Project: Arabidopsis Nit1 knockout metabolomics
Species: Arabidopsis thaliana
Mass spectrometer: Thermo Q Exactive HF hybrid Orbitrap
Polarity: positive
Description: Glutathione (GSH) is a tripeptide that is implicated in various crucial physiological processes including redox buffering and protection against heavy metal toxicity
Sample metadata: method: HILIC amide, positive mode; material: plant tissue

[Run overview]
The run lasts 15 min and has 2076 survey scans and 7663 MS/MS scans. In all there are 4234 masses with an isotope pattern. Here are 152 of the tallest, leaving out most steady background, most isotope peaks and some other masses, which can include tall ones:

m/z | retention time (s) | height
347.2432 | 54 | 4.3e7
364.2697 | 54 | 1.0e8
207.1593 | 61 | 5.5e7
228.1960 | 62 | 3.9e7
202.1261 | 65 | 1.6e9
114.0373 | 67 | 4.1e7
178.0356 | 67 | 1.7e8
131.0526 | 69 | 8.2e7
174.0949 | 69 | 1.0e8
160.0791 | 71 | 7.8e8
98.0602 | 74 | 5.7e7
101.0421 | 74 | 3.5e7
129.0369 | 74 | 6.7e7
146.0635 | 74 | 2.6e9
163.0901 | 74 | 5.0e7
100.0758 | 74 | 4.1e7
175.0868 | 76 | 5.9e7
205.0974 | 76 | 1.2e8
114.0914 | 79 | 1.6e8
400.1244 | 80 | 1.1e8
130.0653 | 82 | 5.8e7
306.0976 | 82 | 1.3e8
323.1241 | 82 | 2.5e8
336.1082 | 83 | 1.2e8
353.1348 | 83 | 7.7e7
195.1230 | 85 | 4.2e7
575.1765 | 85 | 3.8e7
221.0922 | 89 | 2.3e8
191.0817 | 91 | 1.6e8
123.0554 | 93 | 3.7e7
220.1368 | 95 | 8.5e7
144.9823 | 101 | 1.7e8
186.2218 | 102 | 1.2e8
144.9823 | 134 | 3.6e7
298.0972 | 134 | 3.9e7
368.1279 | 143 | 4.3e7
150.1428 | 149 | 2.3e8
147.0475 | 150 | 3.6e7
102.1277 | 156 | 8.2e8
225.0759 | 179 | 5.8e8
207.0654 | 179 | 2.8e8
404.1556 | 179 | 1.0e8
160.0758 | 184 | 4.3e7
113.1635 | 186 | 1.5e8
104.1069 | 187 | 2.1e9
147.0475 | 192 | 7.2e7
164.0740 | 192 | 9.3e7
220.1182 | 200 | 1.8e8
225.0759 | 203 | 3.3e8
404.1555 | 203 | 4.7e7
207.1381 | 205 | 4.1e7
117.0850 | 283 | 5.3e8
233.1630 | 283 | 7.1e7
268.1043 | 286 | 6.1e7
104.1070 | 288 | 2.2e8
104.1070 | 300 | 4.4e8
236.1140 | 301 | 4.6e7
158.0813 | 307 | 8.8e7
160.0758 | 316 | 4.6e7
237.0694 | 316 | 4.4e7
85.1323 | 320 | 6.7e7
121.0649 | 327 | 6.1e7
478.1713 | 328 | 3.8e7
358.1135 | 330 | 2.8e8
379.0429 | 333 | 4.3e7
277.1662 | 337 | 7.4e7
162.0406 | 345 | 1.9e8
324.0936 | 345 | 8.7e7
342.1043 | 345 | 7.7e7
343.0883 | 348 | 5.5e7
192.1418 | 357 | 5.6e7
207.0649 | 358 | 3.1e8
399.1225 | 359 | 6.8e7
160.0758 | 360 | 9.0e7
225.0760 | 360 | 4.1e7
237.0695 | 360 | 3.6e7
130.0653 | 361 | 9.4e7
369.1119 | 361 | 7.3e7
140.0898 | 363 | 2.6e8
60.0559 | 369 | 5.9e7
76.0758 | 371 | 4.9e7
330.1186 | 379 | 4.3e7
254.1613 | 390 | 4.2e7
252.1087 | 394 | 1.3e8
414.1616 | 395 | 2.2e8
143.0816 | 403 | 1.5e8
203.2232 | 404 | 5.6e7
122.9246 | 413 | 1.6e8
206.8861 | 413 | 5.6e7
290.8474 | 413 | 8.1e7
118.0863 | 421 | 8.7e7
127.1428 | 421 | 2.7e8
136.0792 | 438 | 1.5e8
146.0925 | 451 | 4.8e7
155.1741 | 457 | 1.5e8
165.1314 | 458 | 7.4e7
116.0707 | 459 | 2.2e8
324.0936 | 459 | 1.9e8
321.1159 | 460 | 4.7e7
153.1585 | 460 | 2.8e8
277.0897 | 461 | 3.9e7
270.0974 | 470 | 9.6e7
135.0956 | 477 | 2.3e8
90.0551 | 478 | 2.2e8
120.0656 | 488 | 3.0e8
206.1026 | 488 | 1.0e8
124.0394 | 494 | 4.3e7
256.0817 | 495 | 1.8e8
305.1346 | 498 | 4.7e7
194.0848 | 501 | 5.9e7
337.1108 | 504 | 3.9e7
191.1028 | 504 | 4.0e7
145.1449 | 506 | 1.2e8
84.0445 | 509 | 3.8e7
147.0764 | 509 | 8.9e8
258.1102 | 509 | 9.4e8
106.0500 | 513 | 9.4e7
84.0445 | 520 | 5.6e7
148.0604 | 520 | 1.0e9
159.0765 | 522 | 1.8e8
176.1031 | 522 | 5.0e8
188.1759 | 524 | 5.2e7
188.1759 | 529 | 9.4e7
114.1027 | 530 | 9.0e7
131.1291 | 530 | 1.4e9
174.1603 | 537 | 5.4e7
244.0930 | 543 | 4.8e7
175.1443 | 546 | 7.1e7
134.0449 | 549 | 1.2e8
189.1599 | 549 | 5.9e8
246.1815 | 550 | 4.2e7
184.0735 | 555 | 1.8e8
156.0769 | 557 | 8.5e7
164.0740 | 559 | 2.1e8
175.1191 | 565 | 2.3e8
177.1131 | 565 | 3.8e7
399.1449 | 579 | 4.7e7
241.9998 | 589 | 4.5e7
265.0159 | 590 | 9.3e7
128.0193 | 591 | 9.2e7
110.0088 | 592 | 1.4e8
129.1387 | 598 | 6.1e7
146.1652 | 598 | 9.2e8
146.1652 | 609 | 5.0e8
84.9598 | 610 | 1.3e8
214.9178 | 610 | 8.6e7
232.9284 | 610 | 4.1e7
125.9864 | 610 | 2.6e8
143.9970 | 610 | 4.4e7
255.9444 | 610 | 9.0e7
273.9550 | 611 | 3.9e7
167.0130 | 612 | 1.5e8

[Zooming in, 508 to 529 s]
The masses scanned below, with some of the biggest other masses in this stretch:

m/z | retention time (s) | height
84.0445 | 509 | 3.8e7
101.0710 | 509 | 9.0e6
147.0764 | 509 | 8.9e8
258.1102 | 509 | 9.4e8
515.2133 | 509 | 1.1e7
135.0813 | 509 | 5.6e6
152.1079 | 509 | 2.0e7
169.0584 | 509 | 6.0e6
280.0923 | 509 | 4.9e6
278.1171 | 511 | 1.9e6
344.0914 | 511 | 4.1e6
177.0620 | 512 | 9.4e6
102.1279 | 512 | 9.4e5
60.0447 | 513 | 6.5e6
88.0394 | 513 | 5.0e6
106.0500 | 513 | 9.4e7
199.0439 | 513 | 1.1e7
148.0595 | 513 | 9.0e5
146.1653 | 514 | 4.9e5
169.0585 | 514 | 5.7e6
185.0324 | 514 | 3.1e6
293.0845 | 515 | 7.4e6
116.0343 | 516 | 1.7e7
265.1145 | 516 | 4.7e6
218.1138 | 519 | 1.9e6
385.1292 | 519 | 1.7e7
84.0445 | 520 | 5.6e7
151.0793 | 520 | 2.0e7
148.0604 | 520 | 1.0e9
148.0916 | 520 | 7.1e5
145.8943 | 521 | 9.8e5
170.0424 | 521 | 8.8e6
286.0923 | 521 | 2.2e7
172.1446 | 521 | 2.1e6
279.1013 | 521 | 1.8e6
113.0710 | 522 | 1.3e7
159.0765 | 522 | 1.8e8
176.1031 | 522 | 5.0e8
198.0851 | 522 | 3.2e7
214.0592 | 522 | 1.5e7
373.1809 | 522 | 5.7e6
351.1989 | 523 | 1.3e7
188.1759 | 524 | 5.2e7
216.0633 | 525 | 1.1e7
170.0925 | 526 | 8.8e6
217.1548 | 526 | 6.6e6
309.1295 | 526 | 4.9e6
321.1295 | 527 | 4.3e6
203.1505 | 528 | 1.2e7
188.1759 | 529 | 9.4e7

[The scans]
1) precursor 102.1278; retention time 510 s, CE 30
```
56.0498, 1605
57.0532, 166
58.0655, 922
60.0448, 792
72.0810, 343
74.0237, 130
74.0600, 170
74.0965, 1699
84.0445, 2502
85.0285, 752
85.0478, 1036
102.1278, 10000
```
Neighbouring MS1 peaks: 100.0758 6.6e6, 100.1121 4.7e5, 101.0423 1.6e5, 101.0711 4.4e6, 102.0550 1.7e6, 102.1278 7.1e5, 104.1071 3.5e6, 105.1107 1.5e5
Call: The ion is C6H16N+. The spectrum may be mixed.

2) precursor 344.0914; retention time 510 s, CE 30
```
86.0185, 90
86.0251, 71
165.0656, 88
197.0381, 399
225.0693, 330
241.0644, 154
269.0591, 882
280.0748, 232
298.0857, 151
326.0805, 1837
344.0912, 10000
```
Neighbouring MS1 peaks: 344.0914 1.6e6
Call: Best ion formula, uncertain: C13H18N3O6S+. A better scan would help confirm this. Confidence 0.71.
Assigned peaks:
  165.0656 = C8H9N2O2+
  197.0381 = C8H9N2O2S+
  225.0693 = C10H13N2O2S+
  241.0644 = C10H13N2O3S+
  269.0591 = C11H13N2O4S+ (loss of C2H5NO2)
  280.0748 = C12H14N3O3S+ (loss of CH2O2 + H2O)
  298.0857 = C12H16N3O4S+ (loss of CH2O2)
  326.0805 = C13H16N3O5S+ (loss of H2O)
  344.0912 = precursor

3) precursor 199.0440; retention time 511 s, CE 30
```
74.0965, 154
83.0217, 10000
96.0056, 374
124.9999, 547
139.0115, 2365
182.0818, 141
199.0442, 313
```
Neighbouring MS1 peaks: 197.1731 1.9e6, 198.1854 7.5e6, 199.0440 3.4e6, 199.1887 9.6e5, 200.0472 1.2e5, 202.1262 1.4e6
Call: [M+Na]+ of C4H8N4O4, probably Allantoic acid, NC(=O)NC(NC(N)=O)C(=O)O. Confidence 0.87. Class: Carboxylic acids and derivatives.
Assigned peaks:
  139.0115 = C3H4N2NaO3+ (loss of CH4N2O)
  199.0442 = precursor
Chance of each structure for C4H8N4O4 [M+Na]+:
  Allantoic acid, NC(=O)NC(NC(N)=O)C(=O)O, p=0.87
  something else, p=0.13

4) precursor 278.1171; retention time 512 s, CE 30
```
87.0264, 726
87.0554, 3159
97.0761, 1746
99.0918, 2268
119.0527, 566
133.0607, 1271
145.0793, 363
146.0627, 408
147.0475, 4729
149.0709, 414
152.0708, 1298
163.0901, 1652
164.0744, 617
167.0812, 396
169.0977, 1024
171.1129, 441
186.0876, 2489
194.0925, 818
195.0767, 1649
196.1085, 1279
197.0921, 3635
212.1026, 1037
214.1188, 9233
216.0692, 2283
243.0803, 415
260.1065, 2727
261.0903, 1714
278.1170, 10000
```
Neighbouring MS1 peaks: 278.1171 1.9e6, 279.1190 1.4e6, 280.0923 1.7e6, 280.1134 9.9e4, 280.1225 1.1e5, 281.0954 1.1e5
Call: Precursor loses NH3 to 261.0903, H2O to 260.1065. By mass alone: 169.0977 C8H13N2O2+, 152.0708 C8H10NO2+, 99.0918 C5H11N2+, 97.0761 C5H9N2+, 87.0554 C3H7N2O+. Formula: undetermined. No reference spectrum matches.

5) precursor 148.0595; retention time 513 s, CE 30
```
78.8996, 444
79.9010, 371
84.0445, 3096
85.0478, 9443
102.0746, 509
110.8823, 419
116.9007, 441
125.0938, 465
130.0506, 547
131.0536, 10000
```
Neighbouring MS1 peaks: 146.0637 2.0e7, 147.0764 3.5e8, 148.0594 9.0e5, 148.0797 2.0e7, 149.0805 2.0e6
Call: Precursor loses CH2O2 + H2O to 84.0445. By mass alone: 84.0445 C4H6NO+. Commonly read as 84.0445 (glutamate or glutamine fragment), though other structures fit. Formula: undetermined. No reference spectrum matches. The spectrum may be mixed.

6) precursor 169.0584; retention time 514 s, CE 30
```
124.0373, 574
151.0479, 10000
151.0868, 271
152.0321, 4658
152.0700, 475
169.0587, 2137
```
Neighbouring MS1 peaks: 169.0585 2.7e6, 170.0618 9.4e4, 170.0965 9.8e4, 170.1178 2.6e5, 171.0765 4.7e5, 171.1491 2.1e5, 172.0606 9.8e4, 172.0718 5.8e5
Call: [M+Na]+ of C5H10N2O3: Glutamine, NC(=O)CCC(N)C(=O)O. Confidence 0.94. Class: Carboxylic acids and derivatives.
Assigned peaks:
  124.0373 = C4H7NNaO2+ (loss of CH3NO)
  151.0479 = C5H8N2NaO2+ (loss of H2O)
  152.0321 = C5H7NNaO3+ (loss of NH3)
  169.0587 = precursor
Chance of each structure for C5H10N2O3 [M+Na]+:
  Glutamine, NC(=O)CCC(N)C(=O)O, p=0.94
  something else, p=0.06

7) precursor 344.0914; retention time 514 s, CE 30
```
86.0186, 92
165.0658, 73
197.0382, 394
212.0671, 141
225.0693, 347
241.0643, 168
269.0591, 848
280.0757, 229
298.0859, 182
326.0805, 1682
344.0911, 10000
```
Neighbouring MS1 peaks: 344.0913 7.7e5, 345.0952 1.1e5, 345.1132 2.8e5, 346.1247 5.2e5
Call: Best ion formula, uncertain: C13H18N3O6S+. Confidence 0.51.
Assigned peaks:
  165.0658 = C8H9N2O2+
  197.0382 = C8H9N2O2S+
  212.0671 = C8H10N3O4+
  225.0693 = C10H13N2O2S+
  241.0643 = C10H13N2O3S+
  269.0591 = C11H13N2O4S+ (loss of C2H5NO2)
  280.0757 = C12H14N3O3S+ (loss of CH2O2 + H2O)
  298.0859 = C12H16N3O4S+ (loss of CH2O2)
  326.0805 = C13H16N3O5S+ (loss of H2O)
  344.0911 = precursor

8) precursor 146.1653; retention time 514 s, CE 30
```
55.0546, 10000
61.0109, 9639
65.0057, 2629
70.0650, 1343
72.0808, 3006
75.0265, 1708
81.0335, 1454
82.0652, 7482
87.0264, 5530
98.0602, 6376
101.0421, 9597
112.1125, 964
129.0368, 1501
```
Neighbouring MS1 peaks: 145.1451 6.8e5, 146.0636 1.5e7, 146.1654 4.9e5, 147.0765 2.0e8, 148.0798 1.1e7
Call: [M+H]+ of C7H19N3; probably spermidine, NCCCCNCCCN or a near isomer. Much of the strong signal is not assigned to this ion. The spectrum may be mixed.

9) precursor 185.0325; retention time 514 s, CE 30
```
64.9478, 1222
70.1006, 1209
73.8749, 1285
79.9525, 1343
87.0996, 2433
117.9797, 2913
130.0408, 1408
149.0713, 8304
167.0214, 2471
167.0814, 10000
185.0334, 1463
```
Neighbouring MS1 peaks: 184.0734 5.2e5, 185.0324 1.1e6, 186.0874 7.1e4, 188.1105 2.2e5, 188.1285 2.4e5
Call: Elutes with scan 6, and the two masses fit one molecule, C5H10N2O3, as [M+Na]+ there and [M+K]+ here. Without that clue: Precursor loses H2O to 167.0214. Formula: undetermined. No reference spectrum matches.

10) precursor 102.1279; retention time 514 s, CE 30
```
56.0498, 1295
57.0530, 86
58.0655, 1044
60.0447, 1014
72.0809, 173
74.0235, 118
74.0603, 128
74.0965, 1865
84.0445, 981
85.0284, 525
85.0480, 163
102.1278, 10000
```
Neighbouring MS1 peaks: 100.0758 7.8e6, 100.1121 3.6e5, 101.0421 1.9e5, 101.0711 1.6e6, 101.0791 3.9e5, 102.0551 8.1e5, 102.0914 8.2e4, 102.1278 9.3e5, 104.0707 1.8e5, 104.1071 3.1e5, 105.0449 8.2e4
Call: [M+H]+ of C6H15N; best candidate, uncertain: Triethylamine, CCN(CC)CC.

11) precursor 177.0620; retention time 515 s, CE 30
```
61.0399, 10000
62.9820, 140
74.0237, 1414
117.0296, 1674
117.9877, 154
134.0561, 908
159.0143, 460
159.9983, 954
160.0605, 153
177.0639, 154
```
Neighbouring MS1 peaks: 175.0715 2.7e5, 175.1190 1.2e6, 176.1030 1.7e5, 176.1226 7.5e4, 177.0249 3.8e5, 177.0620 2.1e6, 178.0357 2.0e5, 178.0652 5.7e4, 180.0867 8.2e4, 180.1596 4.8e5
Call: Appears at about the same time as scan 3, and together they fit one molecule, C4H8N4O4, as [M+Na]+ there and [M+H]+ here. [M+H]+ of C4H8N4O4, probably Allantoic acid, NC(=O)NC(NC(N)=O)C(=O)O. Confidence 0.90. Class: Carboxylic acids and derivatives.
Assigned peaks:
  74.0237 = C2H4NO2+
  117.0296 = C3H5N2O3+ (loss of CH4N2O)
  134.0561 = C3H8N3O3+ (loss of HNCO)
  177.0639 = precursor
Chance of each structure for C4H8N4O4 [M+H]+:
  Allantoic acid, NC(=O)NC(NC(N)=O)C(=O)O, p=0.90
  something else, p=0.10

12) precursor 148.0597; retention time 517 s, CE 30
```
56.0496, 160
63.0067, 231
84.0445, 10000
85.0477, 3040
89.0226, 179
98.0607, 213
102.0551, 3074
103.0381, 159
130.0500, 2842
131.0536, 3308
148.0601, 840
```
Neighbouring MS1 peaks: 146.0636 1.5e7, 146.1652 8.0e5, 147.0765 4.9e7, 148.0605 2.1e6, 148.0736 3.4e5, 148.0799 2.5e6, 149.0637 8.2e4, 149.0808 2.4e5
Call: Precursor loses CH2O2 to 102.0551, CH2O2 + H2O to 84.0445. By mass alone: 130.0500 C5H8NO3+, 102.0551 C4H8NO2+, 84.0445 C4H6NO+. Commonly read as 84.0445 (glutamate or glutamine fragment), though other structures fit. Formula: undetermined. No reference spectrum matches. The spectrum may be mixed.

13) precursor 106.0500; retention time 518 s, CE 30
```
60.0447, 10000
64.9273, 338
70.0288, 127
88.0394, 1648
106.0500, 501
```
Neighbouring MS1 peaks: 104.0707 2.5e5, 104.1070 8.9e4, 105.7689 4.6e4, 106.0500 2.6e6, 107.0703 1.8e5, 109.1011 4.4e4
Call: [M+H]+ of C3H7NO3; best candidate, uncertain: SERINE, NC(CO)C(=O)O. Confidence 0.62. Class: Carboxylic acids and derivatives.
Assigned peaks:
  60.0447 = C2H6NO+ (loss of CH2O2)
  88.0394 = C3H6NO2+ (loss of H2O)
  106.0500 = precursor
Chance of each structure for C3H7NO3 [M+H]+:
  SERINE, NC(CO)C(=O)O, p=0.62
  something else, p=0.38

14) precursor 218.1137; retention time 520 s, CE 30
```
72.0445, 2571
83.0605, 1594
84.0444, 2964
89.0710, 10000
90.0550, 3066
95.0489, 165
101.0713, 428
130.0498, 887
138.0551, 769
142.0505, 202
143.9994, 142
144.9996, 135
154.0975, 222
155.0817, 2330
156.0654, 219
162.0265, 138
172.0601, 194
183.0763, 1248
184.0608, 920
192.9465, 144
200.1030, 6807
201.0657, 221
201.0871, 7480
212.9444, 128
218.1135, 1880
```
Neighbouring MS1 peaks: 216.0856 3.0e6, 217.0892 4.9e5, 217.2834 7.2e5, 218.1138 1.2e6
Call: Likely formula C8H15N3O4 ([M+H]+, ion C8H16N3O4+). Confidence 0.99. Class: Carboxylic acids and derivatives.
Assigned peaks:
  72.0445 = C3H6NO+
  83.0605 = C4H7N2+
  84.0444 = C4H6NO+
  89.0710 = C3H9N2O+
  90.0550 = C3H8NO2+
  101.0713 = C4H9N2O+
  130.0498 = C5H8NO3+ (loss of C3H8N2O)
  138.0551 = C7H8NO2+
  155.0817 = C7H11N2O2+ (loss of CH5NO2)
  183.0763 = C8H11N2O3+ (loss of H2O + NH3)
  200.1030 = C8H14N3O3+ (loss of H2O)
  201.0871 = C8H13N2O4+ (loss of NH3)
  218.1135 = precursor

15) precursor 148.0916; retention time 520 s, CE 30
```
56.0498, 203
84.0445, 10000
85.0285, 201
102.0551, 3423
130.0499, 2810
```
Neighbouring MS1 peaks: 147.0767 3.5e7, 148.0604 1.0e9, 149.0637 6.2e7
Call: Formula: undetermined. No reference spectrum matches. The spectrum may be mixed.

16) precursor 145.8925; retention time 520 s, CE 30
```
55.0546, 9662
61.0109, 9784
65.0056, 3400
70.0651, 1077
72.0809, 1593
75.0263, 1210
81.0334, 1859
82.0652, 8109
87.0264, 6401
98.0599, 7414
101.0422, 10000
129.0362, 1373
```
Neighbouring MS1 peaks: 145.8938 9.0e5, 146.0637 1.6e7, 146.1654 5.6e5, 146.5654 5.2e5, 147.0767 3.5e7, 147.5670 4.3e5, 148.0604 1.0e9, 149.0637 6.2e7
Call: Formula: undetermined. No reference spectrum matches. The spectrum may be mixed.

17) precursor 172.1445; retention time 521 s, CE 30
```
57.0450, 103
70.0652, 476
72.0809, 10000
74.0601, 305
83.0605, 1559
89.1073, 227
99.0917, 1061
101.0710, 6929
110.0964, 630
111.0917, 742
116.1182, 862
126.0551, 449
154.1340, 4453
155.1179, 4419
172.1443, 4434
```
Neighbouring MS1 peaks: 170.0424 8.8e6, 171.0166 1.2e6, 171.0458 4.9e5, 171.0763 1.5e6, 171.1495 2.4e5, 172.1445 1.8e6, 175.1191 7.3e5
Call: The ion is C8H18N3O+. Confidence 0.99.
Assigned peaks:
  70.0652 = C4H8N+
  72.0809 = C4H10N+
  83.0605 = C4H7N2+ (loss of C4H11NO)
  99.0917 = C5H11N2+ (loss of C3H7NO)
  101.0710 = C4H9N2O+ (loss of C4H9N)
  110.0964 = C7H12N+ (loss of CH6N2O)
  111.0917 = C6H11N2+ (loss of C2H7NO)
  116.1182 = C5H14N3+ (loss of C3H4O)
  154.1340 = C8H16N3+ (loss of H2O)
  155.1179 = C8H15N2O+ (loss of NH3)
  172.1443 = precursor

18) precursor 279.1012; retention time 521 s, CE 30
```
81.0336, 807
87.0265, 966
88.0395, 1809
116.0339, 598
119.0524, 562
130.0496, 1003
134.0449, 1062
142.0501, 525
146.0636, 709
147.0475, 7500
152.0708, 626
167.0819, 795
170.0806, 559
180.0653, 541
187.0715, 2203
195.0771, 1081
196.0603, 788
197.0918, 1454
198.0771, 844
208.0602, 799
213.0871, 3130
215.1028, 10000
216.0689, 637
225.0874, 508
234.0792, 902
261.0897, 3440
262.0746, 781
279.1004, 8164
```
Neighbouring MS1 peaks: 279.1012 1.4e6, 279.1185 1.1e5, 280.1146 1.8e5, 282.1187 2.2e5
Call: Likely formula C10H18N2O5S ([M+H]+, ion C10H19N2O5S+). Confidence 0.76.
Assigned peaks:
  81.0336 = C5H5O+
  87.0265 = C4H7S+
  88.0395 = C3H6NO2+
  116.0339 = C4H6NO3+
  119.0524 = C5H11OS+
  130.0496 = C5H8NO3+
  134.0449 = C4H8NO4+
  142.0501 = C6H8NO3+
  146.0636 = C6H12NOS+
  147.0475 = C6H11O2S+
  152.0708 = C8H10NO2+
  167.0819 = C8H11N2O2+
  170.0806 = C8H12NO3+
  180.0653 = C9H10NO3+
  187.0715 = C7H11N2O4+ (loss of C3H8OS)
  195.0771 = C9H11N2O3+
  196.0603 = C9H10NO4+
  197.0918 = C9H13N2O3+
  198.0771 = C9H12NO4+
  213.0871 = C9H13N2O4+
  215.1028 = C9H15N2O4+ (loss of CH4OS)
  216.0689 = C9H14NO3S+ (loss of CH5NO2)
  225.0874 = C10H13N2O4+
  234.0792 = C9H16NO4S+ (loss of CH3NO)
  261.0897 = C10H17N2O4S+ (loss of H2O)
  262.0746 = C10H16NO5S+ (loss of NH3)
  279.1004 = precursor

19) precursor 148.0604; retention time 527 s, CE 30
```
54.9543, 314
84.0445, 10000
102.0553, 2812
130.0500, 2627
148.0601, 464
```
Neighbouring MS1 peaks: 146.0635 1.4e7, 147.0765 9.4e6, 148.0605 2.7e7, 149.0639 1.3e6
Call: [M+H]+ of C5H9NO4: glutamic acid, NC(CCC(=O)O)C(=O)O. Confidence 0.94. Class: Carboxylic acids and derivatives.
Assigned peaks:
  84.0445 = C4H6NO+ (loss of CH2O2 + H2O)
  102.0553 = C4H8NO2+ (loss of CH2O2)
  130.0500 = C5H8NO3+ (loss of H2O)
  148.0601 = precursor
Chance of each structure for C5H9NO4 [M+H]+:
  glutamic acid, NC(CCC(=O)O)C(=O)O, p=0.94
  something else, p=0.06

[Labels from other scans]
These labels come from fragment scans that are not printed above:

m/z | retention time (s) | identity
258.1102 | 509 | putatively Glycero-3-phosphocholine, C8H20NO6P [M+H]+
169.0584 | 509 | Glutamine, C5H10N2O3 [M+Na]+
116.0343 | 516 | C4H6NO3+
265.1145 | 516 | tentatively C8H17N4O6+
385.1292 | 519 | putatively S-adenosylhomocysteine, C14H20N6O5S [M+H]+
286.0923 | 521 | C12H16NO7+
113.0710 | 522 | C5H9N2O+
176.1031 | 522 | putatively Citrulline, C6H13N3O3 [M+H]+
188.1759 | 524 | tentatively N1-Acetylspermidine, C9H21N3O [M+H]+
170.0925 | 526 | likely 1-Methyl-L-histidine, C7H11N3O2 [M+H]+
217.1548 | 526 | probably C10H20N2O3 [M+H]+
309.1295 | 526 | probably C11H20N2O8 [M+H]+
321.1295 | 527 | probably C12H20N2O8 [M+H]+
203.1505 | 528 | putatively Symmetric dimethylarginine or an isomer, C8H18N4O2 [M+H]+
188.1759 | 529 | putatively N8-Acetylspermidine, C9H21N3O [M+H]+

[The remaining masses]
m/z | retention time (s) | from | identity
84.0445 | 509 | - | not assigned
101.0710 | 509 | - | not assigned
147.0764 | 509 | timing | probably [M+H]+ of the molecule that gives 169.0584 (Glutamine)
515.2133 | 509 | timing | probably [2M+H]+ of the molecule that gives 258.1102 (putatively Glycero-3-phosphocholine)
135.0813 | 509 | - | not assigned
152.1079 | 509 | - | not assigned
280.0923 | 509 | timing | probably [M+Na]+ of the molecule that gives 258.1102 (putatively Glycero-3-phosphocholine)
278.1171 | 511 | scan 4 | not assigned
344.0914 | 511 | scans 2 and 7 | tentatively C13H18N3O6S+
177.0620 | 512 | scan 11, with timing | probably [M+H]+ of the molecule that gives 199.0439 (likely Allantoic acid)
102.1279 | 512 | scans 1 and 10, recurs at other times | tentatively Triethylamine, C6H15N [M+H]+, usually a lab contaminant (perhaps background, or a peak's tail)
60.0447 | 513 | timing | probably an in-source fragment of the molecule that gives 106.0500 (tentatively SERINE)
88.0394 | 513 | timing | probably [M+H-H2O]+ of the molecule that gives 106.0500 (tentatively SERINE)
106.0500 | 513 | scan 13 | tentatively SERINE, C3H7NO3 [M+H]+
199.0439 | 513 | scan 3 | likely Allantoic acid, C4H8N4O4 [M+Na]+
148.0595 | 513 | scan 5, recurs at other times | not assigned (perhaps background, or a peak's tail)
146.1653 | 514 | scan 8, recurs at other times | likely spermidine or an isomer, C7H19N3 [M+H]+ (the spectrum may be mixed) (perhaps background, or a peak's tail)
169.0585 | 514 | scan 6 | Glutamine, C5H10N2O3 [M+Na]+
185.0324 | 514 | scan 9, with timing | probably [M+K]+ of the molecule that gives 169.0585 (Glutamine)
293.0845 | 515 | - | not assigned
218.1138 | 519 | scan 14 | probably C8H15N3O4 [M+H]+
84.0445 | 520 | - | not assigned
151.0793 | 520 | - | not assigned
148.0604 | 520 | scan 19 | glutamic acid, C5H9NO4 [M+H]+
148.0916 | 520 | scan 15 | not assigned
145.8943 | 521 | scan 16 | not assigned
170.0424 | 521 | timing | probably [M+Na]+ of the molecule that gives 148.0604 (glutamic acid)
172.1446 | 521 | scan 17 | C8H18N3O+
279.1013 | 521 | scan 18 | probably C10H18N2O5S [M+H]+
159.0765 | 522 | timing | probably [M+H-NH3]+ of the molecule that gives 176.1031 (putatively Citrulline)
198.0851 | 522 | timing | probably [M+Na]+ of the molecule that gives 176.1031 (putatively Citrulline)
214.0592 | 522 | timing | probably [M+K]+ of the molecule that gives 176.1031 (putatively Citrulline)
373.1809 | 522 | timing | probably [2M+Na]+ of the molecule that gives 176.1031 (putatively Citrulline)
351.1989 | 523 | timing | probably [2M+H]+ of the molecule that gives 176.1031 (putatively Citrulline)
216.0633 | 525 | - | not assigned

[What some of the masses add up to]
- At 509 s, 3 masses probably come from one molecule, putatively Glycero-3-phosphocholine (C8H20NO6P): 258.1102 [M+H]+, 280.0923 [M+Na]+ and 515.2133 [2M+H]+.
- At 509 s, 2 masses probably come from one molecule, Glutamine (C5H10N2O3): 169.0584 [M+Na]+ and 147.0764 [M+H]+.
- At 513 s, 3 masses probably come from one molecule, tentatively SERINE (C3H7NO3): 106.0500 [M+H]+, 88.0394 [M+H-H2O]+ and 60.0447 fragment.
- At 513 s, 2 masses probably come from one molecule, likely Allantoic acid (C4H8N4O4): 199.0439 [M+Na]+ and 177.0620 [M+H]+.
- At 514 s, 2 masses probably come from one molecule, Glutamine (C5H10N2O3): 169.0585 [M+Na]+ and 185.0324 [M+K]+.
- At 520 s, 2 masses probably come from one molecule, glutamic acid (C5H9NO4): 148.0604 [M+H]+ and 170.0424 [M+Na]+.
- At 522 s, 6 masses probably come from one molecule, putatively Citrulline (C6H13N3O3): 176.1031 [M+H]+, 198.0851 [M+Na]+, 214.0592 [M+K]+, 351.1989 [2M+H]+, 373.1809 [2M+Na]+ and 159.0765 [M+H-NH3]+.